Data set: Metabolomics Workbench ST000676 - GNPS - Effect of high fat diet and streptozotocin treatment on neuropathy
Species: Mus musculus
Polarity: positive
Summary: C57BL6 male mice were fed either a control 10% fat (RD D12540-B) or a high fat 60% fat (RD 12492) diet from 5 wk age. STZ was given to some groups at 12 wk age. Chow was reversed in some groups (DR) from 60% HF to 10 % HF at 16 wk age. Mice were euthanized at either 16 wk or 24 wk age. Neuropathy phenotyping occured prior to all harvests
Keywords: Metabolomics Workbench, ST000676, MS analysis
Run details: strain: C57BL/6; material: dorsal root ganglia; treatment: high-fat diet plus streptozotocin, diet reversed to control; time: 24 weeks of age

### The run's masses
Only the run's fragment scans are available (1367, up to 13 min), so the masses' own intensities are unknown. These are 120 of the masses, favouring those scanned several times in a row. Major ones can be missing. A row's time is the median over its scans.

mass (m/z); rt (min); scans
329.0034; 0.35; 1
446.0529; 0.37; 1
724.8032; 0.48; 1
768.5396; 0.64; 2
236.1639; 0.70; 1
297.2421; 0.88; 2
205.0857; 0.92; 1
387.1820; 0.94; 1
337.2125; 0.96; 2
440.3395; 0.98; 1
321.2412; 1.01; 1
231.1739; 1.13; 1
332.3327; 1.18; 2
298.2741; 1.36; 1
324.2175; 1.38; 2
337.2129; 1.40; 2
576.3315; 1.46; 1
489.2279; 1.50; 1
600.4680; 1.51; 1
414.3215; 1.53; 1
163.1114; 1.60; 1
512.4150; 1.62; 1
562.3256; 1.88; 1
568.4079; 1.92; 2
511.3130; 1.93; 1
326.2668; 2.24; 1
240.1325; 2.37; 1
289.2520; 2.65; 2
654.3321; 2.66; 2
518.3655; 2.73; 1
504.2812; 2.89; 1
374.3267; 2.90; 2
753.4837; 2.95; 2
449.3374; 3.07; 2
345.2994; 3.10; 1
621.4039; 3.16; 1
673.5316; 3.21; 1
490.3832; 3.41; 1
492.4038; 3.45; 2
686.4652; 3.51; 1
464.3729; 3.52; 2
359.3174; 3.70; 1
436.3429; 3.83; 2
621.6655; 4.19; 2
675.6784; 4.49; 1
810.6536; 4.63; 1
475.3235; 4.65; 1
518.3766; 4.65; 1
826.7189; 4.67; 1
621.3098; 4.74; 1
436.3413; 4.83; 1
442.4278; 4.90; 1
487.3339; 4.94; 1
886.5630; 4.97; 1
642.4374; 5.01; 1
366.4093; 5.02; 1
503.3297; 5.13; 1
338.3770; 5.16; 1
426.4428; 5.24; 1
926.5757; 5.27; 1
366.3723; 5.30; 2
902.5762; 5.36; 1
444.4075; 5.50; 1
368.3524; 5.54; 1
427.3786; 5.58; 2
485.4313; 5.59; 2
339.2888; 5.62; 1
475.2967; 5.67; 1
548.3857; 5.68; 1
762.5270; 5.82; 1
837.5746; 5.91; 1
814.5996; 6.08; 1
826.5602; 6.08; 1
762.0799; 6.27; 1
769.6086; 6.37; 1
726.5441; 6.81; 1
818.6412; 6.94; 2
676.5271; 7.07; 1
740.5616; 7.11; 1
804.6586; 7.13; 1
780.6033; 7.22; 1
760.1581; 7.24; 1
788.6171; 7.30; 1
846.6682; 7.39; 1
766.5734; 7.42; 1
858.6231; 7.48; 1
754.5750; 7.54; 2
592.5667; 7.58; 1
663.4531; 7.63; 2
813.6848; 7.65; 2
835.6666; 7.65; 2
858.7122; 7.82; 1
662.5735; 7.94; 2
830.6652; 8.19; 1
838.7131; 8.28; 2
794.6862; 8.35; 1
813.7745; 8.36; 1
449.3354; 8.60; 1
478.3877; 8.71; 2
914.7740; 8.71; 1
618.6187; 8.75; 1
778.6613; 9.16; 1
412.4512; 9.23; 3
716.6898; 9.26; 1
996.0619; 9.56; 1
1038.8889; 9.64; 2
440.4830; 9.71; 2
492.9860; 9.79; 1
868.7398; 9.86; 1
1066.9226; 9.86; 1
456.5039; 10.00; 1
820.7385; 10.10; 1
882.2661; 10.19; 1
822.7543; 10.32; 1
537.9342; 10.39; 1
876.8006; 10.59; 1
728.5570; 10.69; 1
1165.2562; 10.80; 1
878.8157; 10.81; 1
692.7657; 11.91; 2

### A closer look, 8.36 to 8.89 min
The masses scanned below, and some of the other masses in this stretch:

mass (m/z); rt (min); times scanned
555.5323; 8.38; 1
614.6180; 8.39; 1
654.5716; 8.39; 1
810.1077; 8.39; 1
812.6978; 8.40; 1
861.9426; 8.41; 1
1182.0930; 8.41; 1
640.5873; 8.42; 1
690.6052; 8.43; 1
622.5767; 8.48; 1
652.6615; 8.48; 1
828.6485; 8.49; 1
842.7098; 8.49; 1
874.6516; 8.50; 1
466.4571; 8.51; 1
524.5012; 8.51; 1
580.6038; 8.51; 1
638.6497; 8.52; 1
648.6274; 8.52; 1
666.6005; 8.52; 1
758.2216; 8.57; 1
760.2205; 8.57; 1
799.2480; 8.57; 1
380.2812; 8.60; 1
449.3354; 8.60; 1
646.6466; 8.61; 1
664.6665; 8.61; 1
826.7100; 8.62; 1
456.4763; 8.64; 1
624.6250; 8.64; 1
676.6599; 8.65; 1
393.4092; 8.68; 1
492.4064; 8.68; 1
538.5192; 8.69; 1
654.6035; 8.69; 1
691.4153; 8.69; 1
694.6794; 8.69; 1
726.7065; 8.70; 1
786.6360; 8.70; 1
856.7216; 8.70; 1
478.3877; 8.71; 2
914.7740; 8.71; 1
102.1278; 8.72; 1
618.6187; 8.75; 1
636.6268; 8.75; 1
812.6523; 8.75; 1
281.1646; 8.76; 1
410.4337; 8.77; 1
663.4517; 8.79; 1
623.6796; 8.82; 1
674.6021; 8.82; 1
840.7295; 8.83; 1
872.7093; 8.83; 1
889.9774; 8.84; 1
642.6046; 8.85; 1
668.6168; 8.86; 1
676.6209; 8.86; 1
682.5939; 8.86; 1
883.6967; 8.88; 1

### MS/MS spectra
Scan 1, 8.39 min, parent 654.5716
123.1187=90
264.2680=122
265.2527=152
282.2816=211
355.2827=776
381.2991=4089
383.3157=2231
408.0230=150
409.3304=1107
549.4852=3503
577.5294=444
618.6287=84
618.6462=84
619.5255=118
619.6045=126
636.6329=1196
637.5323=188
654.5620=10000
Ion C39H76NO6+, likely [M+NH4]+ of C39H72O6; structure open. (p = 0.96). Class: Glycerolipids.
Fragment ions: 355.2827 C21H39O4+ | 381.2991 C23H41O4+ | 383.3157 C23H43O4+ | 409.3304 C25H45O4+ | 549.4852 C35H65O4+ | 654.5620 precursor

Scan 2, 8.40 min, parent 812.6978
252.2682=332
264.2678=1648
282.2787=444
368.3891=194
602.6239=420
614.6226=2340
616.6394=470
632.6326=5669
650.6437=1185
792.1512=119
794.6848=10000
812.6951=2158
The ion is C48H94NO8+. (p = 1.00). Class: Sphingolipids.
Fragment ions: 264.2678 C18H34N+ | 282.2787 C18H36NO+ | 602.6239 C41H80NO+ | 614.6226 C42H80NO+ | 616.6394 C42H82NO+ | 632.6326 C42H82NO2+ | 650.6437 C42H84NO3+ | 794.6848 C48H92NO7+ (H2O lost) | 812.6951 precursor

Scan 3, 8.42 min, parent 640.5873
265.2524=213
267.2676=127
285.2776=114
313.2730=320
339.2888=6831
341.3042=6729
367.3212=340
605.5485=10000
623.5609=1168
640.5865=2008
Lipid: DG 18:0_18:1 (C39H74O5, [M+NH4]+).
Fragment ions: 339.2888 C21H39O3+ | 341.3042 C21H41O3+ | 605.5485 C39H73O4+ (H2O + NH3 lost) | 623.5609 C39H75O5+ (NH3 lost) | 640.5865 precursor

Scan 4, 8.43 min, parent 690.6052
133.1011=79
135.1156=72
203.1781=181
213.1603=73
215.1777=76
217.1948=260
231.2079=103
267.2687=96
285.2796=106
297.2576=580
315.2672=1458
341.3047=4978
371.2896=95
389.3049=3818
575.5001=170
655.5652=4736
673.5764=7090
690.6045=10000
The fragments point to diacylglycerol: DG 18:0_22:4, C43H76O5, [M+NH4]+.
Fragment ions: 297.2576 C22H33+ | 315.2672 C22H35O+ | 341.3047 C21H41O3+ | 389.3049 C25H41O3+ | 655.5652 C43H75O4+ (H2O + NH3 lost) | 673.5764 C43H77O5+ (NH3 lost) | 690.6045 precursor

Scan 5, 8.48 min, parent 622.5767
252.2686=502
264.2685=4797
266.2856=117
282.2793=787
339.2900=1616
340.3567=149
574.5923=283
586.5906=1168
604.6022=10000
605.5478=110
The ion is C39H76NO4+. Some main peaks are unassigned, so the spectrum may be mixed.

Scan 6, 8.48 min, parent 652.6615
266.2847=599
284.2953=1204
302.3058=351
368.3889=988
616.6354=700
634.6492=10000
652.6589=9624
C42H85NO3, seen as [M+H]+: Cer 42:0;O2.
Fragment ions: 266.2847 C18H36N+ | 284.2953 C18H38NO+ | 302.3058 C18H40NO2+ | 368.3889 C24H50NO+ | 616.6354 C42H82NO+ (2 H2O lost) | 634.6492 C42H84NO2+ (H2O lost) | 652.6589 precursor

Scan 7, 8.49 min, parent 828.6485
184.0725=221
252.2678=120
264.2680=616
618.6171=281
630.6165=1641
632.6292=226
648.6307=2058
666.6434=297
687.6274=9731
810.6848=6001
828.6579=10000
Fragments are those of a phosphatidylethanolamine. Mass fits PE 42:2, C47H90NO8P, as [M+H]+.
Fragment ions: 264.2680 C18H34N+ | 630.6165 C42H80NO2+ | 648.6307 C42H82NO3+ | 687.6274 C45H83O4+

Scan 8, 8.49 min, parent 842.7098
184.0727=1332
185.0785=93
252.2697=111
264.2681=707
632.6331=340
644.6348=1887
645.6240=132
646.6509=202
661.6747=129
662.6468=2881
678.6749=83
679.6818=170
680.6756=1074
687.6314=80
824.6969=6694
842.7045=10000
Ion C49H96NO9+, likely [M+H]+ of C49H95NO9; structure open. (p = 0.99).
Fragment ions: 264.2681 C18H34N+ | 632.6331 C42H82NO2+ | 644.6348 C43H82NO2+ | 662.6468 C43H84NO3+ | 824.6969 C49H94NO8+ (H2O lost) | 842.7045 precursor

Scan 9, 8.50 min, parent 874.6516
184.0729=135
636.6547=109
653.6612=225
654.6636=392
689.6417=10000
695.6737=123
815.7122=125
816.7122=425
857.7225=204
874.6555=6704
Level 3: PS 42:1 | C48H92NO10P | [M+H]+.
Fragment ions: 689.6417 C45H85O4+ | 874.6555 precursor

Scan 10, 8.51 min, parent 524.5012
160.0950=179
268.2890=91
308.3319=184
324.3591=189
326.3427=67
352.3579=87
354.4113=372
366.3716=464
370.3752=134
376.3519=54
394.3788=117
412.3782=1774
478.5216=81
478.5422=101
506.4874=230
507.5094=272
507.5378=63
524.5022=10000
Formula candidates: C33H66NO3+ 0.92. The first would be C33H65NO3 as [M+H]+. Assuming C33H66NO3+: fragment formulas: 412.3782 C25H50NO3+, 366.3716 C24H48NO+, 354.4113 C24H52N+, 352.3579 C23H46NO+, 308.3319 C21H42N+. Mass differences fit H2O to 506.4874.

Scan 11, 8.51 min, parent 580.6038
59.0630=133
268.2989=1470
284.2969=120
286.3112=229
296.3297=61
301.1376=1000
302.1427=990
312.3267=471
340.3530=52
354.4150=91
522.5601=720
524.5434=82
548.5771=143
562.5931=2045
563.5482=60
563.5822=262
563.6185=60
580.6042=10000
Ion C38H78NO2+, likely [M+H]+ of C38H77NO2; structure open. This scan alone may not settle the call. (p = 0.92).
Structure candidates for C38H77NO2 [M+H]+, most likely first: N-[(2S,3R)-3-hydroxyoctadecan-2-yl]icosanamide, CCCCCCCCCCCCCCCCCCCC(=O)NC(C)C(O)CCCCCCCCCCCCCCC: 26% | N-(1-hydroxyoctadecan-2-yl)icosanamide, CCCCCCCCCCCCCCCCCCCC(=O)NC(CO)CCCCCCCCCCCCCCCC: 9% | something else: 65%
Fragment ions: 268.2989 C18H38N+ | 286.3112 C18H40NO+ | 312.3267 C20H42NO+ | 522.5601 C35H72NO+ (C3H6O lost) | 548.5771 C37H74NO+ (CH4O lost) | 562.5931 C38H76NO+ (H2O lost) | 580.6042 precursor

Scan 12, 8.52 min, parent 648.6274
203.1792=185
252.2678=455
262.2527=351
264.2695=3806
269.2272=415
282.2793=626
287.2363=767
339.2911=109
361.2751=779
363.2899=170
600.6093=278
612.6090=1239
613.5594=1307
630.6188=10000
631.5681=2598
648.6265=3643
Fragments are those of a ceramide. Mass fits Cer 18:1;O2/24:1, C42H81NO3, as [M+H]+.
Fragment ions: 252.2678 C17H34N+ | 264.2695 C18H34N+ | 269.2272 C20H29+ | 282.2793 C18H36NO+ | 287.2363 C20H31O+ | 612.6090 C42H78NO+ (2 H2O lost) | 630.6188 C42H80NO2+ (H2O lost) | 648.6265 precursor

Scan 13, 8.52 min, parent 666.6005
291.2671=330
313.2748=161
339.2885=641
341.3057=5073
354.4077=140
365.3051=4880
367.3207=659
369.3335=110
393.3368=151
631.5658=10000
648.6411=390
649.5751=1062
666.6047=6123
Level 3: DG 18:0_20:2 | C41H76O5 | [M+NH4]+.
Fragment ions: 339.2885 C21H39O3+ | 341.3057 C21H41O3+ | 365.3051 C23H41O3+ | 367.3207 C23H43O3+ | 631.5658 C41H75O4+ (H2O + NH3 lost) | 649.5751 C41H77O5+ (NH3 lost) | 666.6047 precursor

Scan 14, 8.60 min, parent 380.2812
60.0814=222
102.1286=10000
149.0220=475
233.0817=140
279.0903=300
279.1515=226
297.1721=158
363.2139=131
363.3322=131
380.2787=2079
Formula candidates: C22H38NO4+ 0.40. Fragments with one fitting formula: 102.1286 C6H16N+.

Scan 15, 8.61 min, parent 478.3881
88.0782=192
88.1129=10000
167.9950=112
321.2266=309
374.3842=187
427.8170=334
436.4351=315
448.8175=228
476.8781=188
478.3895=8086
Ion formula probably C29H52NO4+. This scan alone may not settle the call. (p = 0.86).
Fragment ions: 88.1129 C5H14N+ | 478.3895 precursor

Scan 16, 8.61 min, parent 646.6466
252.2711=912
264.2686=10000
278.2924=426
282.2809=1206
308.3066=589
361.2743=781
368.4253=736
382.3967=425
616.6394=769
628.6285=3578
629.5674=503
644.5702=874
The ion is C43H84NO2+. (p = 1.00). Class: Sphingolipids.
Fragment ions: 264.2686 C18H34N+ | 282.2809 C18H36NO+ | 368.4253 C25H54N+ | 616.6394 C42H82NO+ (CH2O lost)

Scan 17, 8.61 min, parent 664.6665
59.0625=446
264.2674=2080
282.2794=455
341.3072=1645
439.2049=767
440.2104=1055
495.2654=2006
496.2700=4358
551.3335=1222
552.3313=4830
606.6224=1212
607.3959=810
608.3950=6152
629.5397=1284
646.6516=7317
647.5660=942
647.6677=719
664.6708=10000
Ion C43H86NO3+, likely [M+H]+ of C43H85NO3; structure open.

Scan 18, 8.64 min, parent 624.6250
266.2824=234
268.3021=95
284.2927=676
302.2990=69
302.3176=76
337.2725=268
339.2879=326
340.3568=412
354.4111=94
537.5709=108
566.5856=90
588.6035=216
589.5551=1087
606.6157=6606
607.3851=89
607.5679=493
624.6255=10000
C40H81NO3, [M+H]+: Cer 40:0;O2 or an isomer (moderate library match).
Fragment ions: 266.2824 C18H36N+ | 284.2927 C18H38NO+ | 340.3568 C22H46NO+ | 588.6035 C40H78NO+ (2 H2O lost) | 606.6157 C40H80NO2+ (H2O lost) | 624.6255 precursor

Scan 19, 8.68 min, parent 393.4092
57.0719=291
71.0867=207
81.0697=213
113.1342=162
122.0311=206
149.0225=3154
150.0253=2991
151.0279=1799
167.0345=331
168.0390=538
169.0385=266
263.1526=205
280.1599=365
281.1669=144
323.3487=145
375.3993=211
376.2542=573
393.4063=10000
Ion formula probably C27H53O+. This ion alone may not settle the call.

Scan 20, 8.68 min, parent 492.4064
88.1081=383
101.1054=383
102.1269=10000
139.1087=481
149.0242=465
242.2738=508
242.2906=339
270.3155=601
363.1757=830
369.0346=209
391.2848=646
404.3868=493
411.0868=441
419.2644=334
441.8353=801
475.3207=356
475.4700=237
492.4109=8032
Ion formula probably C30H54NO4+. This scan alone may not settle the call. (p = 0.79).
Fragment ions: 149.0242 C8H5O3+ | 270.3155 C18H40N+ | 391.2848 C24H39O4+ | 404.3868 C27H50NO+ (C3H4O3 lost)

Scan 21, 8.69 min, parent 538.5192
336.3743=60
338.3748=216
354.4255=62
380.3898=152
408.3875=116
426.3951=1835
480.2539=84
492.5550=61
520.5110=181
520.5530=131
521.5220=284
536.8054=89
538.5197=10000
Ion formula probably C34H68NO3+. (p = 0.73).
Fragment ions: 338.3748 C23H48N+ | 380.3898 C25H50NO+ | 426.3951 C26H52NO3+ | 520.5110 C34H66NO2+ (H2O lost) | 538.5197 precursor

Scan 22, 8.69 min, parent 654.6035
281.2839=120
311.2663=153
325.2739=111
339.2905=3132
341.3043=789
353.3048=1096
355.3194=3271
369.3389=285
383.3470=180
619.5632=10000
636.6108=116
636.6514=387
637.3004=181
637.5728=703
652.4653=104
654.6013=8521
Lipid: DG 37:1 (C40H76O5, [M+NH4]+).
Fragment ions: 339.2905 C21H39O3+ | 341.3043 C21H41O3+ | 353.3048 C22H41O3+ | 355.3194 C22H43O3+ | 619.5632 C40H75O4+ (H2O + NH3 lost) | 637.5728 C40H77O5+ (NH3 lost) | 654.6013 precursor

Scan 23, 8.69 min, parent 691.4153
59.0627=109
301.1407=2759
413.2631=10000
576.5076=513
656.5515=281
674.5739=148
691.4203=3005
Ion formula probably C40H60NaO8+. This scan alone may not settle the call. (p = 0.64).
Fragment ions: 413.2631 C24H38NaO4+ | 691.4203 precursor

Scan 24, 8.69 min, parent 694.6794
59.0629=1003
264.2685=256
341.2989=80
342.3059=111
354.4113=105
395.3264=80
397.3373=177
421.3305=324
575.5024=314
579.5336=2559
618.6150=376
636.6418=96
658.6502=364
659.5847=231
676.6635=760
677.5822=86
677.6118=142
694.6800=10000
Reads as inorganic or metal-containing ion. (p = 0.80)

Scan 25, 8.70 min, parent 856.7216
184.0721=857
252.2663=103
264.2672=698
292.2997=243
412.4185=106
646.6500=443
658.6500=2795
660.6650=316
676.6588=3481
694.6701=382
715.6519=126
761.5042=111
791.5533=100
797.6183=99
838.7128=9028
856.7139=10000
A weak lead: HexCer 44:1;O3, C50H97NO9, [M+H]+. (p = 0.50).
Fragment ions: 264.2672 C18H34N+ | 646.6500 C43H84NO2+ | 658.6500 C44H84NO2+ | 676.6588 C44H86NO3+ | 694.6701 C44H88NO4+ | 838.7128 C50H96NO8+ (H2O lost) | 856.7139 precursor

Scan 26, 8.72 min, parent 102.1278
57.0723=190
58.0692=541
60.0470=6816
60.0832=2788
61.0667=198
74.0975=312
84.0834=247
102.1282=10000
Ion formula probably C6H16N+.

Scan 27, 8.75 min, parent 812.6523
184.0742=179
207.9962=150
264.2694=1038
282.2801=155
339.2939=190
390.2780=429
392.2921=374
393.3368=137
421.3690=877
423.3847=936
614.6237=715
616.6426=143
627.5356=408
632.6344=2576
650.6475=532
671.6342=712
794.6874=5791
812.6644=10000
The ion is C47H91NO7P+. (p = 0.93).
Fragment ions: 264.2694 C18H34N+ | 421.3690 C27H49O3+ | 423.3847 C27H51O3+ | 614.6237 C42H80NO+ | 632.6344 C42H82NO2+ | 671.6342 C45H83O3+

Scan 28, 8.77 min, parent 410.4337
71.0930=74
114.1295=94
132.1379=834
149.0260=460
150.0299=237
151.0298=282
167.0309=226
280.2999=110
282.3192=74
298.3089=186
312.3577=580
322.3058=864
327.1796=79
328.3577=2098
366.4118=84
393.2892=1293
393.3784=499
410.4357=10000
The ion is C27H56NO+.

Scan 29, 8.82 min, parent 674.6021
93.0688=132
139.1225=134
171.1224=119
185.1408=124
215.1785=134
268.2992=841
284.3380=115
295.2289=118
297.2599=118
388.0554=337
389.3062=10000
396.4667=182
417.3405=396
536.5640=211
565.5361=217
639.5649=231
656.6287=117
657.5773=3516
Ion C43H80NO4+, likely [M+NH4]+ of C43H76O4; structure open. (p = 0.96).
Fragment ions: 268.2992 C18H38N+ | 389.3062 C25H41O3+ | 657.5773 C43H77O4+ (NH3 lost)

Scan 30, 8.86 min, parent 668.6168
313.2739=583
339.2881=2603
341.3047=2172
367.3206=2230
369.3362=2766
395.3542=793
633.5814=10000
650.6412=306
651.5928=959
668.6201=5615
[M+NH4]+ of DG 38:1, C41H78O5 (rule-based lipid annotation).
Fragment ions: 313.2739 C19H37O3+ | 339.2881 C21H39O3+ | 341.3047 C21H41O3+ | 367.3206 C23H43O3+ | 369.3362 C23H45O3+ | 395.3542 C25H47O3+ | 633.5814 C41H77O4+ (H2O + NH3 lost) | 651.5928 C41H79O5+ (NH3 lost) | 668.6201 precursor

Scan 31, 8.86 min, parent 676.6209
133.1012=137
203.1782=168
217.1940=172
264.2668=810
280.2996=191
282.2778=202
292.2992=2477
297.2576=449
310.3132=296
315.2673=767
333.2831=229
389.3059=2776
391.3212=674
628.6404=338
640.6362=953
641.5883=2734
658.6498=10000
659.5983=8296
The ion is C43H82NO4+. (p = 0.99).
Fragment ions: 264.2668 C18H34N+ | 292.2992 C20H38N+ | 297.2576 C22H33+ | 315.2673 C22H35O+ | 391.3212 C25H43O3+ | 641.5883 C43H77O3+ (H2O + NH3 lost) | 659.5983 C43H79O4+ (NH3 lost)

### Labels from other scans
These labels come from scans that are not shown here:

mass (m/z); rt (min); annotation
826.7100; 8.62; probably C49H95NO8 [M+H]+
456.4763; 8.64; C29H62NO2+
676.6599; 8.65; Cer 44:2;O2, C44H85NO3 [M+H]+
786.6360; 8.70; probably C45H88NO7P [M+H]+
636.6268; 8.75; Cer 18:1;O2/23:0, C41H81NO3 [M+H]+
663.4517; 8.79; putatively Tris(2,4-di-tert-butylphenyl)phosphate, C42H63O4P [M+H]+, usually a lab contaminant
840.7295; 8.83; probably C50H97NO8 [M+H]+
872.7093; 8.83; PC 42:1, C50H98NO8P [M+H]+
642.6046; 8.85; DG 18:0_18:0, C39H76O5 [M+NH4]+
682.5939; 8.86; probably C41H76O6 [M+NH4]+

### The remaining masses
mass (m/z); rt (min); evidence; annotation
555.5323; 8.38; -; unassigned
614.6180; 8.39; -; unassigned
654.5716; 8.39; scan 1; probably C39H72O6 [M+NH4]+
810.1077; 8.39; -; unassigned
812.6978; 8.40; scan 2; C48H94NO8+
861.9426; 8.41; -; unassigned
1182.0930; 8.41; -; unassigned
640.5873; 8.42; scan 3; DG 18:0_18:1, C39H74O5 [M+NH4]+
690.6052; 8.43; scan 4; DG 18:0_22:4, C43H76O5 [M+NH4]+
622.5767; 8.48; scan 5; probably C39H76NO4+ (the spectrum may be mixed)
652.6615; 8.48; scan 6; putatively Cer 42:0;O2, C42H85NO3 [M+H]+
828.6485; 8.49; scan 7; PE 42:2, C47H90NO8P [M+H]+
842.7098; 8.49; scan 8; probably C49H95NO9 [M+H]+
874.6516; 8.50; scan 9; PS 42:1, C48H92NO10P [M+H]+
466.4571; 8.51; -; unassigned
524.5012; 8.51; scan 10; unassigned
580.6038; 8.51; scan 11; probably C38H77NO2 [M+H]+
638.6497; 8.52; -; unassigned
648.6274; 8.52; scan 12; Cer 18:1;O2/24:1, C42H81NO3 [M+H]+
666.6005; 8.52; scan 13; DG 18:0_20:2, C41H76O5 [M+NH4]+
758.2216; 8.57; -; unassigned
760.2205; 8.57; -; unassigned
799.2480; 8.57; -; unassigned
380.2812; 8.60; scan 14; unassigned
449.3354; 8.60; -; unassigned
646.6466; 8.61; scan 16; C43H84NO2+
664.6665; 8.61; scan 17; probably C43H85NO3 [M+H]+
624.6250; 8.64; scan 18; tentatively Cer 40:0;O2 or an isomer, C40H81NO3 [M+H]+
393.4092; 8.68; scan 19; tentatively C27H53O+
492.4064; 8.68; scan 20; tentatively C30H54NO4+
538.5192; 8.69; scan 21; tentatively C34H68NO3+
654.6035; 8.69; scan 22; DG 37:1, C40H76O5 [M+NH4]+
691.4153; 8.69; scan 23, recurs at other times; tentatively C40H60NaO8+ (perhaps background, or a peak's tail)
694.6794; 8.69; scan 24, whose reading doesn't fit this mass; unassigned
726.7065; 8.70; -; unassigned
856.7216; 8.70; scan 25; tentatively HexCer 44:1;O3, C50H97NO9 [M+H]+
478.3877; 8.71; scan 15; tentatively C29H52NO4+
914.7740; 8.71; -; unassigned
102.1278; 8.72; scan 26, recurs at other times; tentatively C6H16N+ (perhaps background, or a peak's tail)
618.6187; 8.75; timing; probably [M+H-H2O]+ of the molecule that gives 636.6268 (Cer 18:1;O2/23:0)
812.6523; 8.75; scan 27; C47H91NO7P+
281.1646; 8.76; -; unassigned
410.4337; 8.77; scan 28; probably C27H56NO+
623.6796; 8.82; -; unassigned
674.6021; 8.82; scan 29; probably C43H76O4 [M+NH4]+
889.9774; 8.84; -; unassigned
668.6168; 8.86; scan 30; DG 38:1, C41H78O5 [M+NH4]+
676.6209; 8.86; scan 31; C43H82NO4+
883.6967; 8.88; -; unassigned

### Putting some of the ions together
- At 8.75 min, 2 masses probably come from one molecule, Cer 18:1;O2/23:0 (C41H81NO3): 636.6268 [M+H]+ and 618.6187 [M+H-H2O]+.